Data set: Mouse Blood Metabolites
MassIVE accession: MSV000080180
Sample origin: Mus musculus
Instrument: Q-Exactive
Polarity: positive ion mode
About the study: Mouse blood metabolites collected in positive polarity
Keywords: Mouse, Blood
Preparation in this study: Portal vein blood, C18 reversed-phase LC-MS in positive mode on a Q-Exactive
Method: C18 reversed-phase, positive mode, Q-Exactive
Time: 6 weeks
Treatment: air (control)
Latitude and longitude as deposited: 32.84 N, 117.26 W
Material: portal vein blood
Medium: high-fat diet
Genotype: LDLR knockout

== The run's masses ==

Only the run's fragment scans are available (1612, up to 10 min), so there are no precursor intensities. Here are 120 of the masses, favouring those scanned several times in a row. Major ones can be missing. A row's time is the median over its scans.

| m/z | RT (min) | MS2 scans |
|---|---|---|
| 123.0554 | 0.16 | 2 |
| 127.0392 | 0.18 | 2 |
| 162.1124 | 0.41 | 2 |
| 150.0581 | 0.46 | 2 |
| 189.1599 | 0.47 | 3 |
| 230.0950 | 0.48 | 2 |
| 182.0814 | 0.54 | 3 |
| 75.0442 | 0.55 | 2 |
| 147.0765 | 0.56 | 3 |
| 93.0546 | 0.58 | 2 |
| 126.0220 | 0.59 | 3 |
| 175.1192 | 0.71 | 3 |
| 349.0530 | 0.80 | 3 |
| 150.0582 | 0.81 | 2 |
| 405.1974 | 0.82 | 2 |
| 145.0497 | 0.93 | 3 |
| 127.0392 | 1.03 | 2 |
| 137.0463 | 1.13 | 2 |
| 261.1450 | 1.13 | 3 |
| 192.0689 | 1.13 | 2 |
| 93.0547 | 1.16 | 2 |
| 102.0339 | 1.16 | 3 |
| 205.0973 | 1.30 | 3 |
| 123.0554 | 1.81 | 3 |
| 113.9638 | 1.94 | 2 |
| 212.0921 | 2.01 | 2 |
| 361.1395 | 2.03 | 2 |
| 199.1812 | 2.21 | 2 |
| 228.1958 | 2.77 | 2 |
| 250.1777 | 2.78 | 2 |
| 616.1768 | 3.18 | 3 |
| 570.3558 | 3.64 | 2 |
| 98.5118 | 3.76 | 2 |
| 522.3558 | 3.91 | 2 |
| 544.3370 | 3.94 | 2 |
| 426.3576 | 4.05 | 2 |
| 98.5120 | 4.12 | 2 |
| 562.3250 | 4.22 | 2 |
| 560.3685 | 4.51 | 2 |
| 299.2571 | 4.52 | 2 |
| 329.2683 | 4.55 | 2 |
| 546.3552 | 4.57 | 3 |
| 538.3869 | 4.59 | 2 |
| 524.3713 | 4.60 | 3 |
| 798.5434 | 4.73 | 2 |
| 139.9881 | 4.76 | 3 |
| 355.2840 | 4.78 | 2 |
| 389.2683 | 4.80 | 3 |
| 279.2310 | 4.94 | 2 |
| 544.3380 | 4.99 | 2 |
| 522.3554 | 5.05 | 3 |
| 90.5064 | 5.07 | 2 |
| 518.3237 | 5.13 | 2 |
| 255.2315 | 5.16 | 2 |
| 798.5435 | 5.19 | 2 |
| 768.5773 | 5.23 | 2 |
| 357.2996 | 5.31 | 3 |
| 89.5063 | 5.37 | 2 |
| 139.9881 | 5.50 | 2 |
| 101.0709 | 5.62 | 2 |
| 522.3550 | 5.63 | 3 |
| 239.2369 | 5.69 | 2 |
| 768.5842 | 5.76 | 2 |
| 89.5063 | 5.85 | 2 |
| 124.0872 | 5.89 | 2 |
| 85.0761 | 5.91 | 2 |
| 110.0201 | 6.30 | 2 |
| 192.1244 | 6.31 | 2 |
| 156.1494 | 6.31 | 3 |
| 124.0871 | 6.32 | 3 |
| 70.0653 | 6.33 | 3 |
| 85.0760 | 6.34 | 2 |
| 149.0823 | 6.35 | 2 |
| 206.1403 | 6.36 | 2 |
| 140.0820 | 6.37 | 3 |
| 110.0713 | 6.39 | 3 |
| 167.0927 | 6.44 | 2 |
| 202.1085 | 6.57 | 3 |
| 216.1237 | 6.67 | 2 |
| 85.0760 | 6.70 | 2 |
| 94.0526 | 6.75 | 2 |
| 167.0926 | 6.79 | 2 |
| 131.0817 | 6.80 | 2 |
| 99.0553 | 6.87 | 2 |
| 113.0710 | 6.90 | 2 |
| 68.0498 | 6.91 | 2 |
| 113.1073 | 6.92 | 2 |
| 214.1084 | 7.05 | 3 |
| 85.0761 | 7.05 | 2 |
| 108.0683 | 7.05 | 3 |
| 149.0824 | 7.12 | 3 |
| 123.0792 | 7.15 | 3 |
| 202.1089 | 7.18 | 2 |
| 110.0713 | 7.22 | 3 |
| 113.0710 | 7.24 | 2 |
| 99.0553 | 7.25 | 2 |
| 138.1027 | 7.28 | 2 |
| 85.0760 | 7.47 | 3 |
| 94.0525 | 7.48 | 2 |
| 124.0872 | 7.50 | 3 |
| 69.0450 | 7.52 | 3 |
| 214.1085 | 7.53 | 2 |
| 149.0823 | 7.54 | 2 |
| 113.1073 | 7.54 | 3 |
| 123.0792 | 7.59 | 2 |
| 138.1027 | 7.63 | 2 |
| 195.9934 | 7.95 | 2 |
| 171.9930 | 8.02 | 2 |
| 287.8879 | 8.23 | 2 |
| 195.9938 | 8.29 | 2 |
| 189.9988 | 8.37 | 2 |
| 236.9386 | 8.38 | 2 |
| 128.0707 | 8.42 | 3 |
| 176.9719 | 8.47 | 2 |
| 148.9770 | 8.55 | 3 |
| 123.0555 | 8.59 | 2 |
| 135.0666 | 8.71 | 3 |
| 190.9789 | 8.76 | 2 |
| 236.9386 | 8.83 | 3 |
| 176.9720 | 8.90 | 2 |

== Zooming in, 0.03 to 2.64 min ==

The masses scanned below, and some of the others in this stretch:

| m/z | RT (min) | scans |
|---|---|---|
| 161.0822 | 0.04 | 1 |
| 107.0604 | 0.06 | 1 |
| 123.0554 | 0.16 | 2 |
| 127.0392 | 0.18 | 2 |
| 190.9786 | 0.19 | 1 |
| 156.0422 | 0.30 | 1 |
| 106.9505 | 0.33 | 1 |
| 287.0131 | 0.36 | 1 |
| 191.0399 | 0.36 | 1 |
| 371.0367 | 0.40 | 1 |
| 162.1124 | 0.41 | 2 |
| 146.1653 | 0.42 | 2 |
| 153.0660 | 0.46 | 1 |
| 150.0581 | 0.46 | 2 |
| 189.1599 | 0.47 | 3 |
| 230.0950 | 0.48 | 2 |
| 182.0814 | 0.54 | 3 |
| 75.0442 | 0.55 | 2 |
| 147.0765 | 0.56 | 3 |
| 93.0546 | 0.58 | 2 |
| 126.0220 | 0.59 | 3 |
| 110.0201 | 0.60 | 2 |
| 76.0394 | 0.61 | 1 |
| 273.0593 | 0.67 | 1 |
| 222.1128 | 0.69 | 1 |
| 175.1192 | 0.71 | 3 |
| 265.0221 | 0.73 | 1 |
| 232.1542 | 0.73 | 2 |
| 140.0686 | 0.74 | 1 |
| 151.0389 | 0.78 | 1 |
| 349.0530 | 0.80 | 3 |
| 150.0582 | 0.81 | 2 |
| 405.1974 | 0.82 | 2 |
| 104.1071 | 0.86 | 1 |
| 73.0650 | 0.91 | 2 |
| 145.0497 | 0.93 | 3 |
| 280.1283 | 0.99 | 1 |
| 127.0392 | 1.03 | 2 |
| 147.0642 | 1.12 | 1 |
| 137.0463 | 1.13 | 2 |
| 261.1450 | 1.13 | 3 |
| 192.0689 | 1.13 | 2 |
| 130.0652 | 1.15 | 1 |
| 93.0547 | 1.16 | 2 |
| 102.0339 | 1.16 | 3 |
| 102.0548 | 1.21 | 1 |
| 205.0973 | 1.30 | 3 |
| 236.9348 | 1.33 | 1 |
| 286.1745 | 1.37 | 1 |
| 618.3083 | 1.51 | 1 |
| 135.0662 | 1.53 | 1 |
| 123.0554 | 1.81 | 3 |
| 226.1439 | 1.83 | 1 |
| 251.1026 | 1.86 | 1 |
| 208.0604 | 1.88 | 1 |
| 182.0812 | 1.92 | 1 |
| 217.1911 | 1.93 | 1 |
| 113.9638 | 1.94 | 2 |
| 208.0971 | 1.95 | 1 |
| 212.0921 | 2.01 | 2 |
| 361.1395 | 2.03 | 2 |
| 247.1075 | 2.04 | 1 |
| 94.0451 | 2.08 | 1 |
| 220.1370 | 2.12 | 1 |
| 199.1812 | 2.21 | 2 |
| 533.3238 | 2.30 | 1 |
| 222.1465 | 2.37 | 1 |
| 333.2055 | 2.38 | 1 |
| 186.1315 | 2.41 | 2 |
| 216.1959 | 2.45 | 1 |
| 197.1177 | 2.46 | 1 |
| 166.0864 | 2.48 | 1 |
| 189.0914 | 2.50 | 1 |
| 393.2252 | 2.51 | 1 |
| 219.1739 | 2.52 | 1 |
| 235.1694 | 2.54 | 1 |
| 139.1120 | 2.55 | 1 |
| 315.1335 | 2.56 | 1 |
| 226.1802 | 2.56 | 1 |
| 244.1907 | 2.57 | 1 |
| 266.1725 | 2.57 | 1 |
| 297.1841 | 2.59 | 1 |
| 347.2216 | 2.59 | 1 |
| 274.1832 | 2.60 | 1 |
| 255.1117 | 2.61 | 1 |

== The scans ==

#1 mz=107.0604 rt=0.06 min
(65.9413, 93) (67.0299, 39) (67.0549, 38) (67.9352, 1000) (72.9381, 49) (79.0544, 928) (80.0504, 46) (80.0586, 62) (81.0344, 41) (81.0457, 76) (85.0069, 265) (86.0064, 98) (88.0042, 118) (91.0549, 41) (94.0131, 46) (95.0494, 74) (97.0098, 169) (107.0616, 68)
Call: Tentative composition C6H7N2+. Some main peaks are unassigned, so the spectrum may be mixed.

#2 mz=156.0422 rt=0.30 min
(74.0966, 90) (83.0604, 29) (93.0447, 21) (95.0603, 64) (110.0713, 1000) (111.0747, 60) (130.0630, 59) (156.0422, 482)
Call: Formula: undetermined. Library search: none.

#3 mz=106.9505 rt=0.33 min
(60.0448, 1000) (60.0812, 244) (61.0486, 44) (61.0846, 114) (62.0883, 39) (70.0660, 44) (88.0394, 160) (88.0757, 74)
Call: Formula: undetermined. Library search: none.

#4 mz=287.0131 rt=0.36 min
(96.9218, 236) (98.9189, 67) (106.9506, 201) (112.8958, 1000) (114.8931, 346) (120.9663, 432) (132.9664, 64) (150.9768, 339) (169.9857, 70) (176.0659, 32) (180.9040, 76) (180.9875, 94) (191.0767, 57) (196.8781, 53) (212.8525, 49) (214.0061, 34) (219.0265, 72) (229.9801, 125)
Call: Reads as inorganic or metal-containing ion.

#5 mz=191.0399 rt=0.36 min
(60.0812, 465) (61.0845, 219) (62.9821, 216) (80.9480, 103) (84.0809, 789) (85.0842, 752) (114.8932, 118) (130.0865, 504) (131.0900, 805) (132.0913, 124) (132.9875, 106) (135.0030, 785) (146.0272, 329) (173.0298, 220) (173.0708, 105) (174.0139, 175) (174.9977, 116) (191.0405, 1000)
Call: Precursor loses NH3 to 174.0139, H2O to 173.0298. Formula: undetermined. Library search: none.

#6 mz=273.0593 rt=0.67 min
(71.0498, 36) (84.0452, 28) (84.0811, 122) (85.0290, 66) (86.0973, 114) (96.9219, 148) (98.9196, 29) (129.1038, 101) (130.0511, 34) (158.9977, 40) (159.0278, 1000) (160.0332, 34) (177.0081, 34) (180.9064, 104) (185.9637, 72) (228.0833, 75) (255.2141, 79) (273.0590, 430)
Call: Fragments with one fitting formula: 85.0290 C4H5O2+. Formula: undetermined. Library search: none.

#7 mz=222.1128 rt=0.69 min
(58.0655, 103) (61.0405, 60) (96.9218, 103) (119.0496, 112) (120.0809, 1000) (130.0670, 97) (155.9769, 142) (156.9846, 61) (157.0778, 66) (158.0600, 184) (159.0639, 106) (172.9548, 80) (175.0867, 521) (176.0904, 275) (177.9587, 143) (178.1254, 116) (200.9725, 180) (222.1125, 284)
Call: Ion C12H16NO3+, likely [M+H]+ of C12H15NO3; structure open.

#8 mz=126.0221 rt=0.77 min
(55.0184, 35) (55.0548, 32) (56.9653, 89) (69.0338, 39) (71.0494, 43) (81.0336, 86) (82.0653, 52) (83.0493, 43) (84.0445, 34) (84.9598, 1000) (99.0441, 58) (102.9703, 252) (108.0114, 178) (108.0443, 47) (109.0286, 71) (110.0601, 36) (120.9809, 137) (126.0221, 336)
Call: Ion formula C2H8NO3S+; adduct and structure open. Some main peaks are unassigned, so the spectrum may be mixed.

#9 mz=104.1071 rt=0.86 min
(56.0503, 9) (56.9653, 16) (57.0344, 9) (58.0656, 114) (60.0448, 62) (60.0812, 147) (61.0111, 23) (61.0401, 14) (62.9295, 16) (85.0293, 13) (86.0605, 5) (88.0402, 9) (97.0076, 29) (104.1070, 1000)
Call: Tentative composition C5H14NO+.
Fragment ions:
- 104.1070 = C5H14NO+ (precursor)
- 60.0812 = C3H10N+ (loss of C2H4O)
- 60.0448 = C2H6NO+ (loss of C3H8)
- 58.0656 = C3H8N+ (loss of C2H6O)
- 57.0344 = C3H5O+
- 56.0503 = C3H6N+

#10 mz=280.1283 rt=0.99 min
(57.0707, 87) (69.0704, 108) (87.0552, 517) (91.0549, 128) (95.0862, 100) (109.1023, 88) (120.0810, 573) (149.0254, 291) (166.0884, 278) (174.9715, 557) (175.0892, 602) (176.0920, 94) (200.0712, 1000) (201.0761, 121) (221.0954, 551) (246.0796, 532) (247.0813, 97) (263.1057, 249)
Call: [M+H]+ of C13H17N3O4; probably asparaginyl-phenylalanine, NC(=O)CC(N)C(=O)NC(Cc1ccccc1)C(=O)O or a near isomer.

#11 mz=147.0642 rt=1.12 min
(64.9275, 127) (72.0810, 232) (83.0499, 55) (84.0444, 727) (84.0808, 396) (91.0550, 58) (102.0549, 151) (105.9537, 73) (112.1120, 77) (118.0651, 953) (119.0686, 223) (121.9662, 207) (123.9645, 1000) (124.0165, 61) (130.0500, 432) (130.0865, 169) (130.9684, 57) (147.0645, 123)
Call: Fragments with one fitting formula: 102.0549 C4H8NO2+, 84.0808 C5H10N+, 84.0444 C4H6NO+, 83.0499 C5H7O+. Often a marker: 84.0808 (lysine or pipecolate immonium), 84.0444 (glutamate or glutamine fragment); isomers are possible. Formula: undetermined. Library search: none.

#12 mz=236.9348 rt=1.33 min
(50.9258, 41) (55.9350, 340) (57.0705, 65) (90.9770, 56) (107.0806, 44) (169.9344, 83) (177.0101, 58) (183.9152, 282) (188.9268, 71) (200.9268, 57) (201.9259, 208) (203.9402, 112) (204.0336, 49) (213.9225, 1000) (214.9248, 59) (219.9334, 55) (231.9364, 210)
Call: Reads as inorganic or metal-containing ion.

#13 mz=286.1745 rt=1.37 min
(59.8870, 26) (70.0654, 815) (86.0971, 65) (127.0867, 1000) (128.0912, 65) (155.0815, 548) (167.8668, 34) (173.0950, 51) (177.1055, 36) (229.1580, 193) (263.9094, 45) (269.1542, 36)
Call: Ion C13H24N3O4+, likely [M+H]+ of C13H23N3O4; structure open. This scan alone may not settle the call.
Fragment ions:
- 155.0815 = C7H11N2O2+
- 127.0867 = C6H11N2O+
- 86.0971 = C5H12N+
- 70.0654 = C4H8N+

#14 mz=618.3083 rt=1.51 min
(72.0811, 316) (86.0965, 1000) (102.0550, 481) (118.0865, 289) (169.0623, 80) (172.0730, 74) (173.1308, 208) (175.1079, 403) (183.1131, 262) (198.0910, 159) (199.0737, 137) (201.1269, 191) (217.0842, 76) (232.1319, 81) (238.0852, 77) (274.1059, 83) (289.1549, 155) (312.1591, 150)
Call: Ion C25H44N7O11+, likely [M+H]+ of C25H43N7O11; structure open.
Fragment ions:
- 312.1591 = C19H22NO3+
- 289.1549 = C16H21N2O3+
- 217.0842 = C9H9N6O+
- 201.1269 = C14H17O+
- 199.0737 = C9H7N6+
- 198.0910 = C13H12NO+
- 183.1131 = C9H15N2O2+
- 175.1079 = C7H15N2O3+
- 118.0865 = C5H12NO2+
- 102.0550 = C4H8NO2+
- 86.0965 = C5H12N+
- 72.0811 = C4H10N+

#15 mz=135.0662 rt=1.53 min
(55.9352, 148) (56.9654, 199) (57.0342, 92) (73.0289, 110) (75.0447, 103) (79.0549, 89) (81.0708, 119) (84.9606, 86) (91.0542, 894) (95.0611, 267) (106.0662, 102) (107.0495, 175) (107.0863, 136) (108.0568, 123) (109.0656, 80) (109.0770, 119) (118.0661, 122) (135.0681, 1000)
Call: Tentative composition C6H7N4+. This scan alone may not settle the call.

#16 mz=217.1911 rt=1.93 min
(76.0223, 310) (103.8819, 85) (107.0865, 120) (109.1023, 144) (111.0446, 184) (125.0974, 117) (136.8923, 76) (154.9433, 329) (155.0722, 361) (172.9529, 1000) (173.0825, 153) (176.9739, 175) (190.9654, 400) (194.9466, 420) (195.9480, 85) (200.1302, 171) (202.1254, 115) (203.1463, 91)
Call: Tentative composition C11H25N2O2+. This ion alone may not settle the call. Some main peaks are unassigned, so the spectrum may be mixed.

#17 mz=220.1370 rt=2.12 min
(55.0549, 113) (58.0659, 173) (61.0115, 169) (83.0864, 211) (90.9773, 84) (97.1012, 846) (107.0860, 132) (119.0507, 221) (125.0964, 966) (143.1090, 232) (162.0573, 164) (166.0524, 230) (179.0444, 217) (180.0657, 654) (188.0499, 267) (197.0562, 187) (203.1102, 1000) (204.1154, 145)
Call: Tentative composition C10H22NO2S+.
Fragment ions:
- 203.1102 = C10H19O2S+ (loss of NH3)
- 162.0573 = C6H12NO2S+ (loss of C4H10)
- 125.0964 = C8H13O+
- 107.0860 = C8H11+
- 97.1012 = C7H13+
- 83.0864 = C6H11+
- 61.0115 = C2H5S+
- 58.0659 = C3H8N+
- 55.0549 = C4H7+

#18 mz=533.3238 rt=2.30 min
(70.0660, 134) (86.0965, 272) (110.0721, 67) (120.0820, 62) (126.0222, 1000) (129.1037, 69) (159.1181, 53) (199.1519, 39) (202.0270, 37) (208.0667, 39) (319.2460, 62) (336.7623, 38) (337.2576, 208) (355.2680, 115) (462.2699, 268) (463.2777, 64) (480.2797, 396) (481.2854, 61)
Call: [M+NH4]+ of C26H45NO7S; a weak lead is taurohyocholic acid, CC(CCC(=O)NCCS(=O)(=O)O)C1CCC2C3C(O)C(O)C4CC(O)CCC4(C)C3CCC12C or something close to it. Class: Steroids and steroid derivatives.
Fragment ions:
- 480.2797 = C26H42NO5S+ (loss of 2 H2O + NH3)
- 462.2699 = C26H40NO4S+
- 355.2680 = C21H39O2S+
- 126.0222 = C2H8NO3S+
- 86.0965 = C5H12N+
- 70.0660 = C4H8N+
Possible structures for C26H45NO7S [M+NH4]+ (probability):
- taurohyocholic acid, CC(CCC(=O)NCCS(=O)(=O)O)C1CCC2C3C(O)C(O)C4CC(O)CCC4(C)C3CCC12C, p=19%
- CC(CCC(=O)NCCS(=O)(=O)O)C1CCC2C3(O)CCC4CC(O)CCC4(C)C3CC(O)C12C, p=9%
- something else, p=72%

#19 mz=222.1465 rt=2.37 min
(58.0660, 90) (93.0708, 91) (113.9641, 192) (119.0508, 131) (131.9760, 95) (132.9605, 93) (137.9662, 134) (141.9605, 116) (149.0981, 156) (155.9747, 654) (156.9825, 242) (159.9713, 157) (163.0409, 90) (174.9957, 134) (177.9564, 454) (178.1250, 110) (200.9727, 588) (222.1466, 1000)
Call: Tentative composition C11H21NNaO2+. This ion alone may not settle the call. Some main peaks are unassigned, so the spectrum may be mixed.

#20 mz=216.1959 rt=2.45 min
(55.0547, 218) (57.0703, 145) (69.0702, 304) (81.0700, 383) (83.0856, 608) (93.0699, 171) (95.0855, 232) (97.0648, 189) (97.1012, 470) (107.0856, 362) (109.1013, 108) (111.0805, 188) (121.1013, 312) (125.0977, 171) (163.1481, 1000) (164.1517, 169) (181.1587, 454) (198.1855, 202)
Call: Ion formula C12H26NO2+; adduct and structure open. Class: Fatty Acyls.
Fragment ions:
- 198.1855 = C12H24NO+ (loss of H2O)
- 181.1587 = C12H21O+ (loss of H2O + NH3)
- 163.1481 = C12H19+ (loss of 2 H2O + NH3)
- 121.1013 = C9H13+
- 111.0805 = C7H11O+
- 109.1013 = C8H13+
- 107.0856 = C8H11+
- 97.1012 = C7H13+
- 97.0648 = C6H9O+
- 95.0855 = C7H11+
- 93.0699 = C7H9+
- 83.0856 = C6H11+
- 81.0700 = C6H9+
- 69.0702 = C5H9+
- 57.0703 = C4H9+
- 55.0547 = C4H7+

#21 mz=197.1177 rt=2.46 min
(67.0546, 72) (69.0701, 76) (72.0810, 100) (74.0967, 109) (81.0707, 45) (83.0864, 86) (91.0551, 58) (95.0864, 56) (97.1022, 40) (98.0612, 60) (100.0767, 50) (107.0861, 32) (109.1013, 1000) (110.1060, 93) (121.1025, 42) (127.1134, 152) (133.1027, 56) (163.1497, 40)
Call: Ion formula C11H17O3+; adduct and structure open.
Fragment ions:
- 109.1013 = C8H13+ (loss of C3H4O3)
- 95.0864 = C7H11+
- 91.0551 = C7H7+
- 83.0864 = C6H11+
- 81.0707 = C6H9+
- 69.0701 = C5H9+
- 67.0546 = C5H7+

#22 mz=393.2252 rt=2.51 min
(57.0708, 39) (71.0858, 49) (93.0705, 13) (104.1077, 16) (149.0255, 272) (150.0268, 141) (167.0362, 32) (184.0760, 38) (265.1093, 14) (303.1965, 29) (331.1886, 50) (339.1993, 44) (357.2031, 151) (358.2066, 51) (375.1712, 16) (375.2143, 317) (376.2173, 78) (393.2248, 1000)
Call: Ion formula C20H34NaO6+; adduct and structure open. This scan alone may not settle the call.

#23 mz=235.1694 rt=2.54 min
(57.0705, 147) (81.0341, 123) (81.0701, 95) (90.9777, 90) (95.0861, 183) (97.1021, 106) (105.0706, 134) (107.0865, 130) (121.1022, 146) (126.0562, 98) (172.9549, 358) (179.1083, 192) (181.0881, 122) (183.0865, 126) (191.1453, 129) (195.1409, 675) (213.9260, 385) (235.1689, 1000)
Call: Ion C15H23O2+, likely [M+H]+ of C15H22O2; structure open.

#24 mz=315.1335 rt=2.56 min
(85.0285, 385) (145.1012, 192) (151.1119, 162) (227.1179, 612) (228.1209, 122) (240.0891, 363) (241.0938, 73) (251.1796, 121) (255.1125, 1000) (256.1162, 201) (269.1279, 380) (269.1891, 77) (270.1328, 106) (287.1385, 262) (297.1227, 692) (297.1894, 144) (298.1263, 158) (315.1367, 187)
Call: Ion C17H19N2O4+, likely [M+H]+ of C17H18N2O4; structure open.
Fragment ions:
- 315.1367 = C17H19N2O4+ (precursor)
- 297.1227 = C17H17N2O3+ (loss of H2O)
- 287.1385 = C16H19N2O3+ (loss of CO)
- 269.1279 = C16H17N2O2+ (loss of CH2O2)
- 255.1125 = C15H15N2O2+ (loss of C2H4O2)
- 240.0891 = C14H12N2O2+•
- 227.1179 = C14H15N2O+ (loss of C3H4O3)
- 151.1119 = C10H15O+
- 145.1012 = C11H13+
- 85.0285 = C4H5O2+

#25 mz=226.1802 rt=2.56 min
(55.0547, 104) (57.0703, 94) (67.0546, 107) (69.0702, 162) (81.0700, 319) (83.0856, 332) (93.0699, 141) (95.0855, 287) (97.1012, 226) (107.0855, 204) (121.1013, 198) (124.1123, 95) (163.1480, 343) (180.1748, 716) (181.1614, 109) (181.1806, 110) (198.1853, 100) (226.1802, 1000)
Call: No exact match. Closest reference: FA 13:1;O2 ([M+H-H2O]+ 227.1642), shifted by -0.9840 (+HN -O). 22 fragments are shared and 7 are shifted. Ion formula C13H24NO2+. Probably O replaced by NH (such as acid to amide); the site is not known. The link is tentative.
Fragment ions:
- 226.1802 = C13H24NO2+ (precursor)
- 180.1748 = C12H22N+ (loss of CH2O2)
- 163.1480 = C12H19+ (loss of CH5NO2)
- 124.1123 = C8H14N+
- 121.1013 = C9H13+
- 107.0855 = C8H11+
- 97.1012 = C7H13+
- 95.0855 = C7H11+
- 93.0699 = C7H9+
- 83.0856 = C6H11+
- 81.0700 = C6H9+
- 69.0702 = C5H9+
- 67.0546 = C5H7+
- 57.0703 = C4H9+
- 55.0547 = C4H7+

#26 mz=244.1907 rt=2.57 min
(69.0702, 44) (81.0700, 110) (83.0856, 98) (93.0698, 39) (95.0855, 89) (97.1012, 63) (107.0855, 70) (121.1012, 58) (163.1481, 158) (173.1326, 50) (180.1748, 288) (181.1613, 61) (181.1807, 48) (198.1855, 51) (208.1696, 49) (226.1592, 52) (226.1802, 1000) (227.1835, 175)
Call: Ion C13H26NO3+, likely [M+H]+ of C13H25NO3; structure open. Class: Fatty Acyls.
Fragment ions:
- 226.1802 = C13H24NO2+ (loss of H2O)
- 208.1696 = C13H22NO+ (loss of 2 H2O)
- 198.1855 = C12H24NO+ (loss of CH2O2)
- 180.1748 = C12H22N+ (loss of CH2O2 + H2O)
- 173.1326 = C13H17+
- 163.1481 = C12H19+
- 121.1012 = C9H13+
- 107.0855 = C8H11+
- 97.1012 = C7H13+
- 95.0855 = C7H11+
- 83.0856 = C6H11+
- 81.0700 = C6H9+
- 69.0702 = C5H9+
Possible structures for C13H25NO3 [M+H]+ (probability):
- 13-amino-13-oxotridecanoic acid, NC(=O)CCCCCCCCCCCC(=O)O (in silico), p=21%
- something else, p=79%

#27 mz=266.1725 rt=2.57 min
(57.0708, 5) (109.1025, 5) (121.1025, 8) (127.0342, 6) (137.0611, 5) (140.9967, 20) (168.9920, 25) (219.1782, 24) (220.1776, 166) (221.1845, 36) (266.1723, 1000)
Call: Appears at about the same time as scan 26, and together they fit one molecule, C13H25NO3, as [M+H]+ there and [M+Na]+ here. That would make the ion C13H25NNaO3+.

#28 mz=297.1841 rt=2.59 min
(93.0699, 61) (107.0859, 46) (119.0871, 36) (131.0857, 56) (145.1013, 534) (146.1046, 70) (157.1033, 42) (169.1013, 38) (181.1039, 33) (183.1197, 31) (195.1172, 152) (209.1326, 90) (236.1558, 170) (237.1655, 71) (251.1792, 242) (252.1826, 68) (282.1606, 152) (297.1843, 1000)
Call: Ion formula C20H25O2+; adduct and structure open. Class: Prenol lipids.
Fragment ions:
- 297.1843 = C20H25O2+ (precursor)
- 282.1606 = C19H22O2+•
- 251.1792 = C19H23+ (loss of CH2O2)
- 237.1655 = C18H21+ (loss of C2H4O2)
- 236.1558 = C18H20+•
- 209.1326 = C16H17+ (loss of C4H8O2)
- 195.1172 = C15H15+
- 169.1013 = C13H13+
- 145.1013 = C11H13+
- 131.0857 = C10H11+
- 107.0859 = C8H11+
- 93.0699 = C7H9+

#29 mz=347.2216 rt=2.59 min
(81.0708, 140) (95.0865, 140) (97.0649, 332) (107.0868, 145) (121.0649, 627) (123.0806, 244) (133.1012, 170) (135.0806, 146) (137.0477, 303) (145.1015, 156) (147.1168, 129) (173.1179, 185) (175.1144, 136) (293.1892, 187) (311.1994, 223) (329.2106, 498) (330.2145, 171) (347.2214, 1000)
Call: C21H30O4, [M+H]+: Corticosterone or an isomer (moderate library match). CC12CCC(=O)C=C1CCC1C2C(O)CC2(C)C(C(=O)CO)CCC12. Class: Steroids and steroid derivatives.
Fragment ions:
- 347.2214 = C21H31O4+ (precursor)
- 329.2106 = C21H29O3+ (loss of H2O)
- 311.1994 = C21H27O2+ (loss of 2 H2O)
- 293.1892 = C21H25O+ (loss of 3 H2O)
- 147.1168 = C11H15+
- 145.1015 = C11H13+
- 135.0806 = C9H11O+
- 133.1012 = C10H13+
- 123.0806 = C8H11O+
- 121.0649 = C8H9O+
- 97.0649 = C6H9O+
- 95.0865 = C7H11+
- 81.0708 = C6H9+

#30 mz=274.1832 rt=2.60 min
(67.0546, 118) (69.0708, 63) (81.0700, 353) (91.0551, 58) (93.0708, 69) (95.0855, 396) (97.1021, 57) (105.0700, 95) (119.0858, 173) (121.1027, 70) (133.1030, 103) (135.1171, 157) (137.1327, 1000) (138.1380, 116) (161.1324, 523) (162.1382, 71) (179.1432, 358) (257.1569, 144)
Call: Ion formula C14H28NO2S+; adduct and structure open.
Fragment ions:
- 257.1569 = C14H25O2S+ (loss of NH3)
- 179.1432 = C12H19O+
- 161.1324 = C12H17+
- 137.1327 = C10H17+
- 135.1171 = C10H15+
- 119.0858 = C9H11+
- 105.0700 = C8H9+
- 97.1021 = C7H13+
- 95.0855 = C7H11+
- 93.0708 = C7H9+
- 91.0551 = C7H7+
- 81.0700 = C6H9+
- 69.0708 = C5H9+
- 67.0546 = C5H7+

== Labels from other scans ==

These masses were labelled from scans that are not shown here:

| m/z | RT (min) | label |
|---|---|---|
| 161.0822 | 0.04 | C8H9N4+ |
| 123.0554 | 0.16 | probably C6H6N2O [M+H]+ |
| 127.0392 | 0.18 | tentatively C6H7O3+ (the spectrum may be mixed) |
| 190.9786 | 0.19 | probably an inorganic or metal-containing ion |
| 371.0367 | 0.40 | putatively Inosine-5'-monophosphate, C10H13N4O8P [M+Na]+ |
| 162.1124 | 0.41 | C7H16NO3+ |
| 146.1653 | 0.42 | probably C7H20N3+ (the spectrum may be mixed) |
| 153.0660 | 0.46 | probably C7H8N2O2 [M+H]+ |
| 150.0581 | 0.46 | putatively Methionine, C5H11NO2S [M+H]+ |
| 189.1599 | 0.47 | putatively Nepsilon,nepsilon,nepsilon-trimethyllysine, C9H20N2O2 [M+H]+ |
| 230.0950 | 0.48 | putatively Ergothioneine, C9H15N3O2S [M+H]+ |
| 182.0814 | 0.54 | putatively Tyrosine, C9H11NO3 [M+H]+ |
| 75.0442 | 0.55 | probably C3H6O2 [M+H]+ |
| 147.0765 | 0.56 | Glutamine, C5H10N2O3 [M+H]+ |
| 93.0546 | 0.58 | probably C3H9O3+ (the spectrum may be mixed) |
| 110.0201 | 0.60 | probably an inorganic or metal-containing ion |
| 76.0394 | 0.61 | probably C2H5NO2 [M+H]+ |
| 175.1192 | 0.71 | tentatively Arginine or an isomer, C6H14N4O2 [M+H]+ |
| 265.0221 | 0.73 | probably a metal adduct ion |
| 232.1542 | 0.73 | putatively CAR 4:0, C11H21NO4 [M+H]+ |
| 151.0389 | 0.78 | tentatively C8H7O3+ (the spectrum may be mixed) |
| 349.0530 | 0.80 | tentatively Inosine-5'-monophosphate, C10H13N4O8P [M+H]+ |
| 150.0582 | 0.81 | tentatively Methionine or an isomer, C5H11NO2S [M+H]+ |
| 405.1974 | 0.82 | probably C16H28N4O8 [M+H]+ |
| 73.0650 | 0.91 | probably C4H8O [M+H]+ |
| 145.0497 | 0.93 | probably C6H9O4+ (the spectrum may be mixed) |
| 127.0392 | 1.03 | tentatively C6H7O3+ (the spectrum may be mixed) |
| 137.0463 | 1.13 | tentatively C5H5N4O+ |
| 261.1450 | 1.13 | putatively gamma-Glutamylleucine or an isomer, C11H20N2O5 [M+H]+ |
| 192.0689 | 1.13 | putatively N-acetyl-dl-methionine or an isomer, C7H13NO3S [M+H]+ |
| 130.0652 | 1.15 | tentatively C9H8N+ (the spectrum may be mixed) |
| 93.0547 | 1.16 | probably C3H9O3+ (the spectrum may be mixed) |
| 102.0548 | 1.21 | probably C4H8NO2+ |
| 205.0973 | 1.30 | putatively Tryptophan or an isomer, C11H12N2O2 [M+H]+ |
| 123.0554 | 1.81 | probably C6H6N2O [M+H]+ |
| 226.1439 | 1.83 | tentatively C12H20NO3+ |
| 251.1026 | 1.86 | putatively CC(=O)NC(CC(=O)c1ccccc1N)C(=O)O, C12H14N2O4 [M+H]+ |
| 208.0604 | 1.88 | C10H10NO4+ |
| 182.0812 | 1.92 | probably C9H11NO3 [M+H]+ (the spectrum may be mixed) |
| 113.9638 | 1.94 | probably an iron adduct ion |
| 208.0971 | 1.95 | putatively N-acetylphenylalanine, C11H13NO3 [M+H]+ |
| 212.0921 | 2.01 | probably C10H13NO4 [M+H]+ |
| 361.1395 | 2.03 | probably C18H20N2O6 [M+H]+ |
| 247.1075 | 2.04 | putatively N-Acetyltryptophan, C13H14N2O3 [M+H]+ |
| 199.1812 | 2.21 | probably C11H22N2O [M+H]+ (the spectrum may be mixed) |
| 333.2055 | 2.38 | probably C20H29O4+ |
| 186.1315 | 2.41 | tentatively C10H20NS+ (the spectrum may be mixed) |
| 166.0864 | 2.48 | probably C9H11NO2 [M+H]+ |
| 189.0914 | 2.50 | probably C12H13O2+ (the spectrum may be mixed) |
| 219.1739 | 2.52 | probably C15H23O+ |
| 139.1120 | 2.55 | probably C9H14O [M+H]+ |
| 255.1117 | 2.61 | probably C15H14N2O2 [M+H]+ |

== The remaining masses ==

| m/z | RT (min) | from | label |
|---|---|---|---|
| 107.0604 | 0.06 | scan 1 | tentatively C6H7N2+ (the spectrum may be mixed) |
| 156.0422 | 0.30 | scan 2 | not assigned |
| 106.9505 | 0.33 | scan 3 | not assigned |
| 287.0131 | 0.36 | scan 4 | probably an inorganic or metal-containing ion |
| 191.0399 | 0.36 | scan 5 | not assigned |
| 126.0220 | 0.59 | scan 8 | probably C2H8NO3S+ (the spectrum may be mixed) |
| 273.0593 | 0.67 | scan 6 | not assigned |
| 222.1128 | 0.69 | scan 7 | probably C12H15NO3 [M+H]+ |
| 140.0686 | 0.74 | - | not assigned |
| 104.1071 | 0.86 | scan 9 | tentatively C5H14NO+ |
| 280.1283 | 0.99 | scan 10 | likely asparaginyl-phenylalanine or an isomer, C13H17N3O4 [M+H]+ |
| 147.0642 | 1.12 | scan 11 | not assigned |
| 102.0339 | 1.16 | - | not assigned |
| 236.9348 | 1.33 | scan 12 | probably an inorganic or metal-containing ion |
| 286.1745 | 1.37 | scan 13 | probably C13H23N3O4 [M+H]+ |
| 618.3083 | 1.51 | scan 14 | probably C25H43N7O11 [M+H]+ |
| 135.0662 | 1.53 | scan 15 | tentatively C6H7N4+ |
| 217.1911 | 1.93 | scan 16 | tentatively C11H25N2O2+ (the spectrum may be mixed) |
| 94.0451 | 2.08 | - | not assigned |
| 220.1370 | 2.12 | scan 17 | tentatively C10H22NO2S+ |
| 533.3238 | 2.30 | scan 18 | tentatively taurohyocholic acid or an isomer, C26H45NO7S [M+NH4]+ |
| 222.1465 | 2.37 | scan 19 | tentatively C11H21NNaO2+ (the spectrum may be mixed) |
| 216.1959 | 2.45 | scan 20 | C12H26NO2+ |
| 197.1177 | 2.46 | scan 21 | C11H17O3+ |
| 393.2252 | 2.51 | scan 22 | probably C20H34NaO6+ |
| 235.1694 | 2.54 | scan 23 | probably C15H22O2 [M+H]+ |
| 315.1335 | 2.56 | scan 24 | probably C17H18N2O4 [M+H]+ |
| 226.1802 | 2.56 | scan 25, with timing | probably [M+H-H2O]+ of the molecule that gives 244.1907 (C13H25NO3) |
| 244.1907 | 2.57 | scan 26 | probably C13H25NO3 [M+H]+ |
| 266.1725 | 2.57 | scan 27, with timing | probably [M+Na]+ of the molecule that gives 244.1907 (C13H25NO3) |
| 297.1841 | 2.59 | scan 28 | C20H25O2+ |
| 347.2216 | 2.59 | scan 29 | tentatively Corticosterone or an isomer, C21H30O4 [M+H]+ |
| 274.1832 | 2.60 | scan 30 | C14H28NO2S+ |

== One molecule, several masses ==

- At 2.57 min, 3 masses probably come from one molecule, C13H25NO3: 244.1907 [M+H]+, 266.1725 [M+Na]+ and 226.1802 [M+H-H2O]+.